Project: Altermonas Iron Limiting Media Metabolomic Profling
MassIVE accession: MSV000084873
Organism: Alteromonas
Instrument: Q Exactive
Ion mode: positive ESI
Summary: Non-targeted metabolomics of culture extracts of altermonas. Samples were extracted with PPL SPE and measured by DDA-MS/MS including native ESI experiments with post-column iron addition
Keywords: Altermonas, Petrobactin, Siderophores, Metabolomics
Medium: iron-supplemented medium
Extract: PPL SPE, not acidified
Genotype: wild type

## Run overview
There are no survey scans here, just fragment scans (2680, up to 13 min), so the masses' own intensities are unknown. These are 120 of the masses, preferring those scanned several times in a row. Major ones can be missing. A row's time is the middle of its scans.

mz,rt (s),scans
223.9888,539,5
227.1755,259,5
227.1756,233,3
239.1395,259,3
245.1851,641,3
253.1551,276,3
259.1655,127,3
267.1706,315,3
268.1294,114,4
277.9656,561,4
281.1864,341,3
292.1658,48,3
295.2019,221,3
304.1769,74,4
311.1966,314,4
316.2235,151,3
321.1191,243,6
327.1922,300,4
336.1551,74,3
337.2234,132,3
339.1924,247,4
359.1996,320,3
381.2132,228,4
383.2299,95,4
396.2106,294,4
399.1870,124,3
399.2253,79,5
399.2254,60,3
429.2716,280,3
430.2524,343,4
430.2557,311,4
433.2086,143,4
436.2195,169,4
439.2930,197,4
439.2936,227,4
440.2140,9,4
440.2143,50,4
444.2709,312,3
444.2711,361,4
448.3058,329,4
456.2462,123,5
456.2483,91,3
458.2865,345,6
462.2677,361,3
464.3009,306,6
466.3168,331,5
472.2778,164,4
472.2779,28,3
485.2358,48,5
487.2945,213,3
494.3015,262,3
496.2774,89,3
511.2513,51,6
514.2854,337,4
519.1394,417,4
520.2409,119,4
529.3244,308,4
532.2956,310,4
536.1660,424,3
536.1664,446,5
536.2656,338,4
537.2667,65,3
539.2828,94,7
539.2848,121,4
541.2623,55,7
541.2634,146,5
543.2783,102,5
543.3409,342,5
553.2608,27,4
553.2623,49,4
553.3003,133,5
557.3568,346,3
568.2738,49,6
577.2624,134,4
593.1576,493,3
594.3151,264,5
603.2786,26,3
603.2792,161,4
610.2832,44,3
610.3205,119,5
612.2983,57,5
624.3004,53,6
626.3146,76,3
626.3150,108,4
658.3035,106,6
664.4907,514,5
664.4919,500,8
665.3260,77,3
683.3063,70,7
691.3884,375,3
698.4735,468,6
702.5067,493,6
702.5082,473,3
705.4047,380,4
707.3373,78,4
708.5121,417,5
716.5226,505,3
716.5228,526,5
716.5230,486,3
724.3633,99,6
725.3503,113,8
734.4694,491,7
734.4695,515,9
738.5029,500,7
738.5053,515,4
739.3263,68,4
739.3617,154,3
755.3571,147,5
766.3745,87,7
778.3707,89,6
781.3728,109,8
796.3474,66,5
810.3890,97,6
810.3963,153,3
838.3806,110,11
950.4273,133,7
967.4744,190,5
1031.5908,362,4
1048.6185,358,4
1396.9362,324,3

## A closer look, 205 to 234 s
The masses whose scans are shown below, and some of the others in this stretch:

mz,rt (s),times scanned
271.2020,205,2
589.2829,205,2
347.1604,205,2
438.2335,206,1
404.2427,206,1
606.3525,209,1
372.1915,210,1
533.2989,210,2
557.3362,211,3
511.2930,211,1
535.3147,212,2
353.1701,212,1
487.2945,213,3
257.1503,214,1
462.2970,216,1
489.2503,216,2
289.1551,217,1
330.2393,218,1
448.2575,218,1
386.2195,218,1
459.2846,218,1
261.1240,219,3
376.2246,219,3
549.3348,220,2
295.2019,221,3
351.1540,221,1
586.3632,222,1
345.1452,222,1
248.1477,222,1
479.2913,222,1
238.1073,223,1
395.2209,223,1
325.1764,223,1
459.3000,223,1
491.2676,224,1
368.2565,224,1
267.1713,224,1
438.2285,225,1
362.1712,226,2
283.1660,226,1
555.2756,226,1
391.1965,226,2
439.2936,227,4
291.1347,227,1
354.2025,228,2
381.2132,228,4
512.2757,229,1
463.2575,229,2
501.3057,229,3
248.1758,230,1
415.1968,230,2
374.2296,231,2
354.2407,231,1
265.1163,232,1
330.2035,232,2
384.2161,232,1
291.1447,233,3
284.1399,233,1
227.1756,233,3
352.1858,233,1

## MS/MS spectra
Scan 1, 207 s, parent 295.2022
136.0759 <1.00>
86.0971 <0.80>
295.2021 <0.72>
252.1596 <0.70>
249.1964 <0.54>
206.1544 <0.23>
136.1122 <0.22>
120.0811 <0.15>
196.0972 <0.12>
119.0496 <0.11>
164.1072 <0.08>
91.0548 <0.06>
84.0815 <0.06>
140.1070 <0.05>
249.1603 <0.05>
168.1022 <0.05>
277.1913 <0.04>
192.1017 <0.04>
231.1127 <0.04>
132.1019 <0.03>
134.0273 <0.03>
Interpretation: Composition C16H27N2O3+; not identified further.
Fragment ions:
  84.0815: C5H10N+
  86.0971: C5H12N+
  91.0548: C7H7+
  119.0496: C8H7O+
  120.0811: C8H10N+
  136.0759: C8H10NO+
  136.1122: C9H14N+
  140.1070: C8H14NO+
  164.1072: C10H14NO+
  168.1022: C9H14NO2+
  192.1017: C11H14NO2+
  196.0972: C10H14NO3+
  206.1544: C13H20NO+
  249.1603: C14H21N2O2+
  249.1964: C15H25N2O+
  252.1596: C14H22NO3+
  277.1913: C16H25N2O2+
  295.2021: C16H27N2O3+ (precursor)

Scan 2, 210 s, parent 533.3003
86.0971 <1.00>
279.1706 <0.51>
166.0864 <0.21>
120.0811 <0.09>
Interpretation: Composition C27H41N4O7+; not identified further.
Fragment ions:
  86.0971: C5H12N+
  120.0811: C8H10N+
  166.0864: C9H12NO2+
  279.1706: C15H23N2O3+

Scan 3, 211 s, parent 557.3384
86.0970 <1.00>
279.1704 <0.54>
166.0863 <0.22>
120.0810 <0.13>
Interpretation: Possibly a dimer of the ion at 279.1704. Candidate ion formulas, none certain: C35H45N2O4+, score 0.51. Top candidate: [M+H]+ of C35H44N2O4. Assuming C35H45N2O4+: peaks explained: 279.1704 C15H23N2O3+, 166.0863 C9H12NO2+, 120.0810 C8H10N+, 86.0970 C5H12N+. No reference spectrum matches.

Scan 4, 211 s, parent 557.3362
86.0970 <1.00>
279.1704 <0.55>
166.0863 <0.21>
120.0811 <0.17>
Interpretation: Possibly a dimer of the ion at 279.1704. Low-mass fragments fit 120.0811 C8H10N+, 86.0970 C5H12N+. Candidate ion formulas, none certain: C28H50N2O7P+, score 0.17. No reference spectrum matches.

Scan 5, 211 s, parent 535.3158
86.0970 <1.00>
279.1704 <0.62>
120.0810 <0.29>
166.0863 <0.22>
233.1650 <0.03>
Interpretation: Low-mass fragments fit 120.0810 C8H10N+, 86.0970 C5H12N+. Candidate ion formulas, none certain: C32H43N2O5+, score 0.12. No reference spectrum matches.

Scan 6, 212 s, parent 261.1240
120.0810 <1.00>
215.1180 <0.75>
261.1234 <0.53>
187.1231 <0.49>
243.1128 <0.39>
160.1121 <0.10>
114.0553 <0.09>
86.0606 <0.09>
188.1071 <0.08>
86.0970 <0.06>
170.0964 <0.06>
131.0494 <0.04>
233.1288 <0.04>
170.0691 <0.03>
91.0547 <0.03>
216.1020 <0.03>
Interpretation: [M+H]+ of C14H16N2O3; probably cyclo(-L-Phe-D-6-Hyp), O=C1C(Cc2ccccc2)N=C(O)C2(O)CCCN12 or a near isomer. Class: Carboxylic acids and derivatives.
Fragment ions:
  86.0606: C4H8NO+
  86.0970: C5H12N+
  114.0553: C5H8NO2+
  120.0810: C8H10N+
  131.0494: C9H7O+
  160.1121: C11H14N+
  170.0964: C12H12N+
  187.1231: C12H15N2+
  188.1071: C12H14NO+
  215.1180: C13H15N2O+
  243.1128: C14H15N2O2+
  261.1234: C14H17N2O3+ (precursor)

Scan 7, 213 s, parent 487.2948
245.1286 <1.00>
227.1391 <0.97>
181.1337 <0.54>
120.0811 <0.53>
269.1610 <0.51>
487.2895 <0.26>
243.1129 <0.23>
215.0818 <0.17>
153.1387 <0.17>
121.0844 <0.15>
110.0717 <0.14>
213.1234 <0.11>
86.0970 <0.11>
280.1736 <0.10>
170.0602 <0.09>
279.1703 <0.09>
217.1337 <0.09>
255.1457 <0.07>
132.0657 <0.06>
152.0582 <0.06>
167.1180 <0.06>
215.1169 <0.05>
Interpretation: Low-mass fragments fit 167.1180 C9H15N2O+, 153.1387 C9H17N2+, 132.0657 C5H10NO3+, 120.0811 C8H10N+, 110.0717 C5H8N3+, 86.0970 C5H12N+. No confident formula. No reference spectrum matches.

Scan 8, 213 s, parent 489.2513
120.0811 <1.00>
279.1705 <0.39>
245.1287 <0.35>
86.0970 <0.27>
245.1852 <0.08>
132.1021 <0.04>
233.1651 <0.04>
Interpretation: Best ion formula, uncertain: C28H33N4O4+. This scan alone may not settle the call.
Fragment ions:
  86.0970: C5H12N+
  120.0811: C8H10N+
  132.1021: C6H14NO2+
  245.1287: C14H17N2O2+
  279.1705: C15H23N2O3+

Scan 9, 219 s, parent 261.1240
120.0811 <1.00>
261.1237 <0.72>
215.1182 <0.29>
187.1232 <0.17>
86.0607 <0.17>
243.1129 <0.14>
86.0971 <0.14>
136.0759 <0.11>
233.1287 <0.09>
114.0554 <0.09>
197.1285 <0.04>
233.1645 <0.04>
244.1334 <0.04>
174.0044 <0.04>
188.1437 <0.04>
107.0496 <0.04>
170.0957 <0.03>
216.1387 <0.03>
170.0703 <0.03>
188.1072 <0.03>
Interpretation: [M+H]+ of C14H16N2O3; probably cyclo(-L-Phe-D-6-Hyp), O=C1C(Cc2ccccc2)N=C(O)C2(O)CCCN12 or a near isomer. Class: Carboxylic acids and derivatives.
Fragment ions:
  86.0607: C4H8NO+
  86.0971: C5H12N+
  114.0554: C5H8NO2+
  120.0811: C8H10N+
  136.0759: C8H10NO+
  187.1232: C12H15N2+
  215.1182: C13H15N2O+
  233.1287: C13H17N2O2+
  243.1129: C14H15N2O2+
  261.1237: C14H17N2O3+ (precursor)

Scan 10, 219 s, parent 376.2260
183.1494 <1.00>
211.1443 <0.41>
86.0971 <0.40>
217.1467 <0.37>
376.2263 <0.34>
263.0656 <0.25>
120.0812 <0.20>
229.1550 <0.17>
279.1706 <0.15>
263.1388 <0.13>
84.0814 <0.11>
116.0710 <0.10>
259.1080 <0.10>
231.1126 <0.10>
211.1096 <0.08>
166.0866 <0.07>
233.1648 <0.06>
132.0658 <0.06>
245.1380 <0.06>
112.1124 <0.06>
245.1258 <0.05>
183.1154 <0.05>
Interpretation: Low-mass fragments fit 132.0658 C5H10NO3+, 120.0812 C8H10N+, 116.0710 C5H10NO2+, 112.1124 C7H14N+, 86.0971 C5H12N+, 84.0814 C5H10N+. No confident formula. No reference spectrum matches.

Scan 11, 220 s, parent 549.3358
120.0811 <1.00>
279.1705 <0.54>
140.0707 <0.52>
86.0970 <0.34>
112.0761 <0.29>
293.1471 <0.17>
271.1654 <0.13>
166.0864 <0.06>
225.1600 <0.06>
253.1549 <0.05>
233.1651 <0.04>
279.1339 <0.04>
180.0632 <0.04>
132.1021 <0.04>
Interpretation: Low-mass fragments fit 140.0707 C7H10NO2+, 120.0811 C8H10N+, 112.0761 C6H10NO+, 86.0970 C5H12N+. No confident formula. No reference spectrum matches.

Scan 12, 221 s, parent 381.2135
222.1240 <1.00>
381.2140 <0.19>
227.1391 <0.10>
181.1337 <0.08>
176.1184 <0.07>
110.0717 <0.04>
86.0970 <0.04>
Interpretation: Best ion formula, uncertain: C18H29N4O5+. Another ion of the same compound would help confirm this.
Fragment ions:
  176.1184: C10H14N3+
  181.1337: C10H17N2O+
  222.1240: C11H16N3O2+
  227.1391: C11H19N2O3+
  381.2140: C18H29N4O5+ (precursor)

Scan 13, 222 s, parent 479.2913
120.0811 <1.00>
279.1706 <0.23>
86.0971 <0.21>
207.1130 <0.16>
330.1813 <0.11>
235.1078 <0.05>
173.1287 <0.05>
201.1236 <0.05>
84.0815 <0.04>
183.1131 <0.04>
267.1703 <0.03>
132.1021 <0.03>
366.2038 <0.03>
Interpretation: Low-mass fragments fit 120.0811 C8H10N+, 86.0971 C5H12N+. No confident formula. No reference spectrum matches.

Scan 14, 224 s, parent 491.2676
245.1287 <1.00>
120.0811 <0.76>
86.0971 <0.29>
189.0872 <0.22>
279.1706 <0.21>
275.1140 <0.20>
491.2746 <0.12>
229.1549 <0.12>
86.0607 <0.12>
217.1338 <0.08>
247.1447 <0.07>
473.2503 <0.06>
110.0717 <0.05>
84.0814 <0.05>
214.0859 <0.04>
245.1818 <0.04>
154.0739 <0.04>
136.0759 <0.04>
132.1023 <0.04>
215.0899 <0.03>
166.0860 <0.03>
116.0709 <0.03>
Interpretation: Low-mass fragments fit 120.0811 C8H10N+, 86.0971 C5H12N+, 86.0607 C4H8NO+. No confident formula. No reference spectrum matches.

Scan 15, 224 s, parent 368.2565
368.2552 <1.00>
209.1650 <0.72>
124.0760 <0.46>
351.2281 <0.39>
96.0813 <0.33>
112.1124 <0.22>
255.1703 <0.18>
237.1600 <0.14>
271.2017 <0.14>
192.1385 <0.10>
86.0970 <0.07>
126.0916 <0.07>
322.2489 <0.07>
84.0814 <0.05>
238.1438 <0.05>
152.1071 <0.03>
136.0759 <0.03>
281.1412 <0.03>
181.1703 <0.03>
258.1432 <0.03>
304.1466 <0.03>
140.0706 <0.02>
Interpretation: Best ion formula, uncertain: C19H34N3O4+.
Fragment ions:
  84.0814: C5H10N+
  86.0970: C5H12N+
  96.0813: C6H10N+
  112.1124: C7H14N+
  124.0760: C7H10NO+
  126.0916: C7H12NO+
  136.0759: C8H10NO+
  152.1071: C9H14NO+
  192.1385: C12H18NO+
  209.1650: C12H21N2O+
  237.1600: C13H21N2O2+
  238.1438: C13H20NO3+
  255.1703: C13H23N2O3+
  271.2017: C14H27N2O3+
  322.2489: C18H32N3O2+
  351.2281: C19H31N2O4+
  368.2552: C19H34N3O4+ (precursor)

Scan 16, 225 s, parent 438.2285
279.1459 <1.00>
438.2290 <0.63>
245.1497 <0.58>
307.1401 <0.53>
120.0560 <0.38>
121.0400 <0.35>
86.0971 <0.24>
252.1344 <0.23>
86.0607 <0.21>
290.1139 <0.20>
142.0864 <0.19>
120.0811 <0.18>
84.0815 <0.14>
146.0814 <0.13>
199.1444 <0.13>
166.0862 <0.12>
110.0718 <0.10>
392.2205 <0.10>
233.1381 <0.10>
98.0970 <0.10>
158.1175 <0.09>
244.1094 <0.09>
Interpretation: Low-mass fragments fit 158.1175 C8H16NO2+, 146.0814 C6H12NO3+, 142.0864 C7H12NO2+, 120.0811 C8H10N+, 120.0560 C6H6N3+, 98.0970 C6H12N+, 86.0971 C5H12N+, 86.0607 C4H8NO+, 84.0815 C5H10N+. No confident formula. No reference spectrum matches.

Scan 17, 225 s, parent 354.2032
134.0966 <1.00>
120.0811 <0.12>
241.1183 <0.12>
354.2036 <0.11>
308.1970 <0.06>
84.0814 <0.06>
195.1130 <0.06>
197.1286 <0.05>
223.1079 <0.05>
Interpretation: Candidate ion formulas, none certain: C17H28N3O5+, score 0.82. Top candidate: [M+H]+ of C17H27N3O5. Assuming C17H28N3O5+: assigned ions: 308.1970 C16H26N3O3+, 241.1183 C11H17N2O4+, 223.1079 C11H15N2O3+, 197.1286 C10H17N2O2+, 195.1130 C10H15N2O2+, 134.0966 C9H12N+, 120.0811 C8H10N+, 84.0814 C5H10N+. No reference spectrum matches.

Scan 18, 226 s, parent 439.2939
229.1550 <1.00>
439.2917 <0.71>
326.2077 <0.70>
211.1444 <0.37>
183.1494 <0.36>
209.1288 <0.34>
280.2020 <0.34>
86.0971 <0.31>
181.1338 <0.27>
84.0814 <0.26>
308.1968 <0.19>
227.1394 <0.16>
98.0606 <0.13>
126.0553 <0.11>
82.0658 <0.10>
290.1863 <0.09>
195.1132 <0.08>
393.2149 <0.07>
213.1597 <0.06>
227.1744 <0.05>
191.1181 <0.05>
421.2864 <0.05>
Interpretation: Low-mass fragments fit 126.0553 C6H8NO2+, 98.0606 C5H8NO+, 86.0971 C5H12N+, 84.0814 C5H10N+, 82.0658 C5H8N+. No confident formula. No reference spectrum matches.

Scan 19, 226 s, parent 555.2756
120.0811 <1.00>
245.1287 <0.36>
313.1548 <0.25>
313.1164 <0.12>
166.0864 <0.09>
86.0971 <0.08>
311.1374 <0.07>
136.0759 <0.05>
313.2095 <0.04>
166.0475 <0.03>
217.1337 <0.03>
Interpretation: Low-mass fragments fit 120.0811 C8H10N+, 86.0971 C5H12N+. No confident formula. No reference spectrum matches.

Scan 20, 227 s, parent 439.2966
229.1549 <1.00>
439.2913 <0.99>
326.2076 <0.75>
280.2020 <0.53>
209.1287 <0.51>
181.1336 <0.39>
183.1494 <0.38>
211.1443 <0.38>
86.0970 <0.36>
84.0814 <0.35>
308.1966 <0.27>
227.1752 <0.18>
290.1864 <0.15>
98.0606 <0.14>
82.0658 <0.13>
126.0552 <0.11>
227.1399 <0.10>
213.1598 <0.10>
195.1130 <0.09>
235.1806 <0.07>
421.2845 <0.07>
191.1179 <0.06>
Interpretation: Low-mass fragments fit 126.0552 C6H8NO2+, 98.0606 C5H8NO+, 86.0970 C5H12N+, 84.0814 C5H10N+, 82.0658 C5H8N+. No confident formula. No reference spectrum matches.

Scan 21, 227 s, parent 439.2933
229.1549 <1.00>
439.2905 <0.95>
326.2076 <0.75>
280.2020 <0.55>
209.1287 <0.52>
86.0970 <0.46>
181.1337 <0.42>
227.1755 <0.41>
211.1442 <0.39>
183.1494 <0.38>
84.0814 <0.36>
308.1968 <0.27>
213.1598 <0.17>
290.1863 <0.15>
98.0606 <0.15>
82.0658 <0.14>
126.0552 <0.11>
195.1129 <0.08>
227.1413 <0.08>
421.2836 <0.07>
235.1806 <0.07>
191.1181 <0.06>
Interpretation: Likely formula C22H38N4O5 ([M+H]+, ion C22H39N4O5+). This scan alone may not settle the call.
Fragment ions:
  82.0658: C5H8N+
  84.0814: C5H10N+
  86.0970: C5H12N+
  98.0606: C5H8NO+
  126.0552: C6H8NO2+
  181.1337: C10H17N2O+
  183.1494: C10H19N2O+
  191.1181: C11H15N2O+
  195.1129: C10H15N2O2+
  209.1287: C11H17N2O2+
  211.1442: C11H19N2O2+
  213.1598: C11H21N2O2+
  227.1755: C12H23N2O2+
  229.1549: C11H21N2O3+
  235.1806: C14H23N2O+
  280.2020: C15H26N3O2+
  290.1863: C16H24N3O2+
  308.1968: C16H26N3O3+
  326.2076: C16H28N3O4+
  439.2905: C22H39N4O5+ (precursor)

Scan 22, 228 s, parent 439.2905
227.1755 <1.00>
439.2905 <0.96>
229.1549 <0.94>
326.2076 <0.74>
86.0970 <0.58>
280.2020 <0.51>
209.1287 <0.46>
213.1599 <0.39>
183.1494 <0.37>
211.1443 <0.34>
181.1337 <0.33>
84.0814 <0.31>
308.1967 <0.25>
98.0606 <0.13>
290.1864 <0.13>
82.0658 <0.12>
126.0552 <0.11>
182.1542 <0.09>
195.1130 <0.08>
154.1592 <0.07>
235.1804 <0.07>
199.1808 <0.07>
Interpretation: Likely formula C22H38N4O5 ([M+H]+, ion C22H39N4O5+). This scan alone may not settle the call.
Fragment ions:
  82.0658: C5H8N+
  84.0814: C5H10N+
  86.0970: C5H12N+
  98.0606: C5H8NO+
  126.0552: C6H8NO2+
  154.1592: C10H20N+
  181.1337: C10H17N2O+
  182.1542: C11H20NO+
  183.1494: C10H19N2O+
  195.1130: C10H15N2O2+
  199.1808: C11H23N2O+
  209.1287: C11H17N2O2+
  211.1443: C11H19N2O2+
  213.1599: C11H21N2O2+
  227.1755: C12H23N2O2+
  229.1549: C11H21N2O3+
  235.1804: C14H23N2O+
  280.2020: C15H26N3O2+
  290.1864: C16H24N3O2+
  308.1967: C16H26N3O3+
  326.2076: C16H28N3O4+
  439.2905: C22H39N4O5+ (precursor)

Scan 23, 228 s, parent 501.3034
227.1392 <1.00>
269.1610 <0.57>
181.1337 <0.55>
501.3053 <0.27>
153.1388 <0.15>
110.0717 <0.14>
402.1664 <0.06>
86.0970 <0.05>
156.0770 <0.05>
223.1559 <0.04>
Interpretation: Low-mass fragments fit 153.1388 C9H17N2+, 110.0717 C5H8N3+, 86.0970 C5H12N+. Candidate ion formulas, none certain: C22H41N6O7+, score 0.18. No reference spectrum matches.

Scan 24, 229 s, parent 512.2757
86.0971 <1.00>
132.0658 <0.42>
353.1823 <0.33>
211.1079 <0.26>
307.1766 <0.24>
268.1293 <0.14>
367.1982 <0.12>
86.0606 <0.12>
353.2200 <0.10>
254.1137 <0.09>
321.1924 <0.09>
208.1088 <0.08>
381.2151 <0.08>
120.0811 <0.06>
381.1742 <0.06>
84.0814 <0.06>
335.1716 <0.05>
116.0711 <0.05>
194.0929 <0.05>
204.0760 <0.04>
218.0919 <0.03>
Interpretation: Low-mass fragments fit 132.0658 C5H10NO3+, 120.0811 C8H10N+, 86.0971 C5H12N+, 86.0606 C4H8NO+, 84.0814 C5H10N+. No confident formula. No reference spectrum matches.

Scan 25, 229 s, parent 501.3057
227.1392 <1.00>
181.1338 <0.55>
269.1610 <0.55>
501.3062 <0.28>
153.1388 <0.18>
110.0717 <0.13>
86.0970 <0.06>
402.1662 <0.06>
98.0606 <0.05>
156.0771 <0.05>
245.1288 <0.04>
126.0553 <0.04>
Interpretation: Low-mass fragments fit 153.1388 C9H17N2+, 110.0717 C5H8N3+, 98.0606 C5H8NO+, 86.0970 C5H12N+. No confident formula. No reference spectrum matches.

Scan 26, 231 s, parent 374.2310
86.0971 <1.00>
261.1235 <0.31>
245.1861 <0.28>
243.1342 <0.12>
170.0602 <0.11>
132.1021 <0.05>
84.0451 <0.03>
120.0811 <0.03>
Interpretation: Likely formula C17H31N3O6 ([M+H]+, ion C17H32N3O6+). Class: Carboxylic acids and derivatives.
Chance of each structure for C17H31N3O6 [M+H]+:
  CC(C)CC(NC(=O)C(CC(C)C)NC(=O)CCC(N)C(=O)O)C(=O)O 44%
  CCCCC(NC(=O)C(CC(C)C)NC(=O)CCC(N)C(=O)O)C(=O)O 4%
  other 52%
Fragment ions:
  86.0971: C5H12N+
  132.1021: C6H14NO2+
  170.0602: C11H8NO+
  243.1342: C11H19N2O4+
  245.1861: C12H25N2O3+
  261.1235: C14H17N2O3+

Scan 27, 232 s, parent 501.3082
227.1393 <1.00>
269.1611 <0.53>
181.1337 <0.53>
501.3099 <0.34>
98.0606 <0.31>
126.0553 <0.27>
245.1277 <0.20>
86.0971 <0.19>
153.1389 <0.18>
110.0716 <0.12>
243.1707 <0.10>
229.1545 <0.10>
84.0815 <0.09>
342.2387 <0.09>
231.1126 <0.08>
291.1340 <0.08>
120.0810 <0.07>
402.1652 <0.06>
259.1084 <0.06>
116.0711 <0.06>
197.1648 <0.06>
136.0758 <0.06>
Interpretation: Low-mass fragments fit 153.1389 C9H17N2+, 136.0758 C8H10NO+, 126.0553 C6H8NO2+, 120.0810 C8H10N+, 116.0711 C5H10NO2+, 110.0716 C5H8N3+, 98.0606 C5H8NO+, 86.0971 C5H12N+, 84.0815 C5H10N+. Candidate ion formulas, none certain: C27H41N4O5+, score 0.08. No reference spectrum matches.

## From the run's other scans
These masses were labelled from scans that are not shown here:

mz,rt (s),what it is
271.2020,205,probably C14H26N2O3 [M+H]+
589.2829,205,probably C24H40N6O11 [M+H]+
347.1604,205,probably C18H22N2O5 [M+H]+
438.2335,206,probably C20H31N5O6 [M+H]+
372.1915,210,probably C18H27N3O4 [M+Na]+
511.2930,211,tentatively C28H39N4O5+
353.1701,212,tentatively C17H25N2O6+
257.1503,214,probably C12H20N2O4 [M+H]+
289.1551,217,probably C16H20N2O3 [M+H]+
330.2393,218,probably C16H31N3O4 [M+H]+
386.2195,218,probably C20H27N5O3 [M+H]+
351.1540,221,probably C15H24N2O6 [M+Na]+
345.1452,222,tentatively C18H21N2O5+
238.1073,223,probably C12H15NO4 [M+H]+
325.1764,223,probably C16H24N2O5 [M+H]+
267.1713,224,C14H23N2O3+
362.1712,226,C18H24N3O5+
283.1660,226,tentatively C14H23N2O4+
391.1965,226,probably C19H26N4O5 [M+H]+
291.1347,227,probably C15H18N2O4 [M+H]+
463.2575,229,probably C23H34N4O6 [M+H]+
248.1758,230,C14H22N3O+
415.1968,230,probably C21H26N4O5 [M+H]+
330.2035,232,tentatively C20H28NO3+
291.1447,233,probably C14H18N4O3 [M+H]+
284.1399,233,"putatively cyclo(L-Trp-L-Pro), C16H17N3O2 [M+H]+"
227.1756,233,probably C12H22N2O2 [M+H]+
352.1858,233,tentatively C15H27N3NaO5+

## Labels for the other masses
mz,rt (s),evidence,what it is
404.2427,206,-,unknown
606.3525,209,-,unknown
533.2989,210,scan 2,C27H41N4O7+
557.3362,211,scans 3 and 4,unknown
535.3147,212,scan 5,unknown
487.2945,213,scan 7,unknown
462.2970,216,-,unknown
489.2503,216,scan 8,tentatively C28H33N4O4+
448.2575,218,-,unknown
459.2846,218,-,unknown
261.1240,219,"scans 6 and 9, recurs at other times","likely cyclo(-L-Phe-D-6-Hyp) or an isomer, C14H16N2O3 [M+H]+ (perhaps background, or a peak's tail)"
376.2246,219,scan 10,unknown
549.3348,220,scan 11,unknown
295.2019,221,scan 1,C16H27N2O3+
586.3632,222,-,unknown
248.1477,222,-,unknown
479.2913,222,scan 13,unknown
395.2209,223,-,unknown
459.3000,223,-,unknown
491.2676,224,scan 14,unknown
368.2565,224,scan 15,tentatively C19H34N3O4+
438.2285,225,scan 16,unknown
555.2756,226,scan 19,unknown
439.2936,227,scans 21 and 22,probably C22H38N4O5 [M+H]+
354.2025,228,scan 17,unknown
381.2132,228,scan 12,tentatively C18H29N4O5+
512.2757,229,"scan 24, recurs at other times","unknown (perhaps background, or a peak's tail)"
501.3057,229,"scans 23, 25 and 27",unknown
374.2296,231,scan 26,probably C17H31N3O6 [M+H]+
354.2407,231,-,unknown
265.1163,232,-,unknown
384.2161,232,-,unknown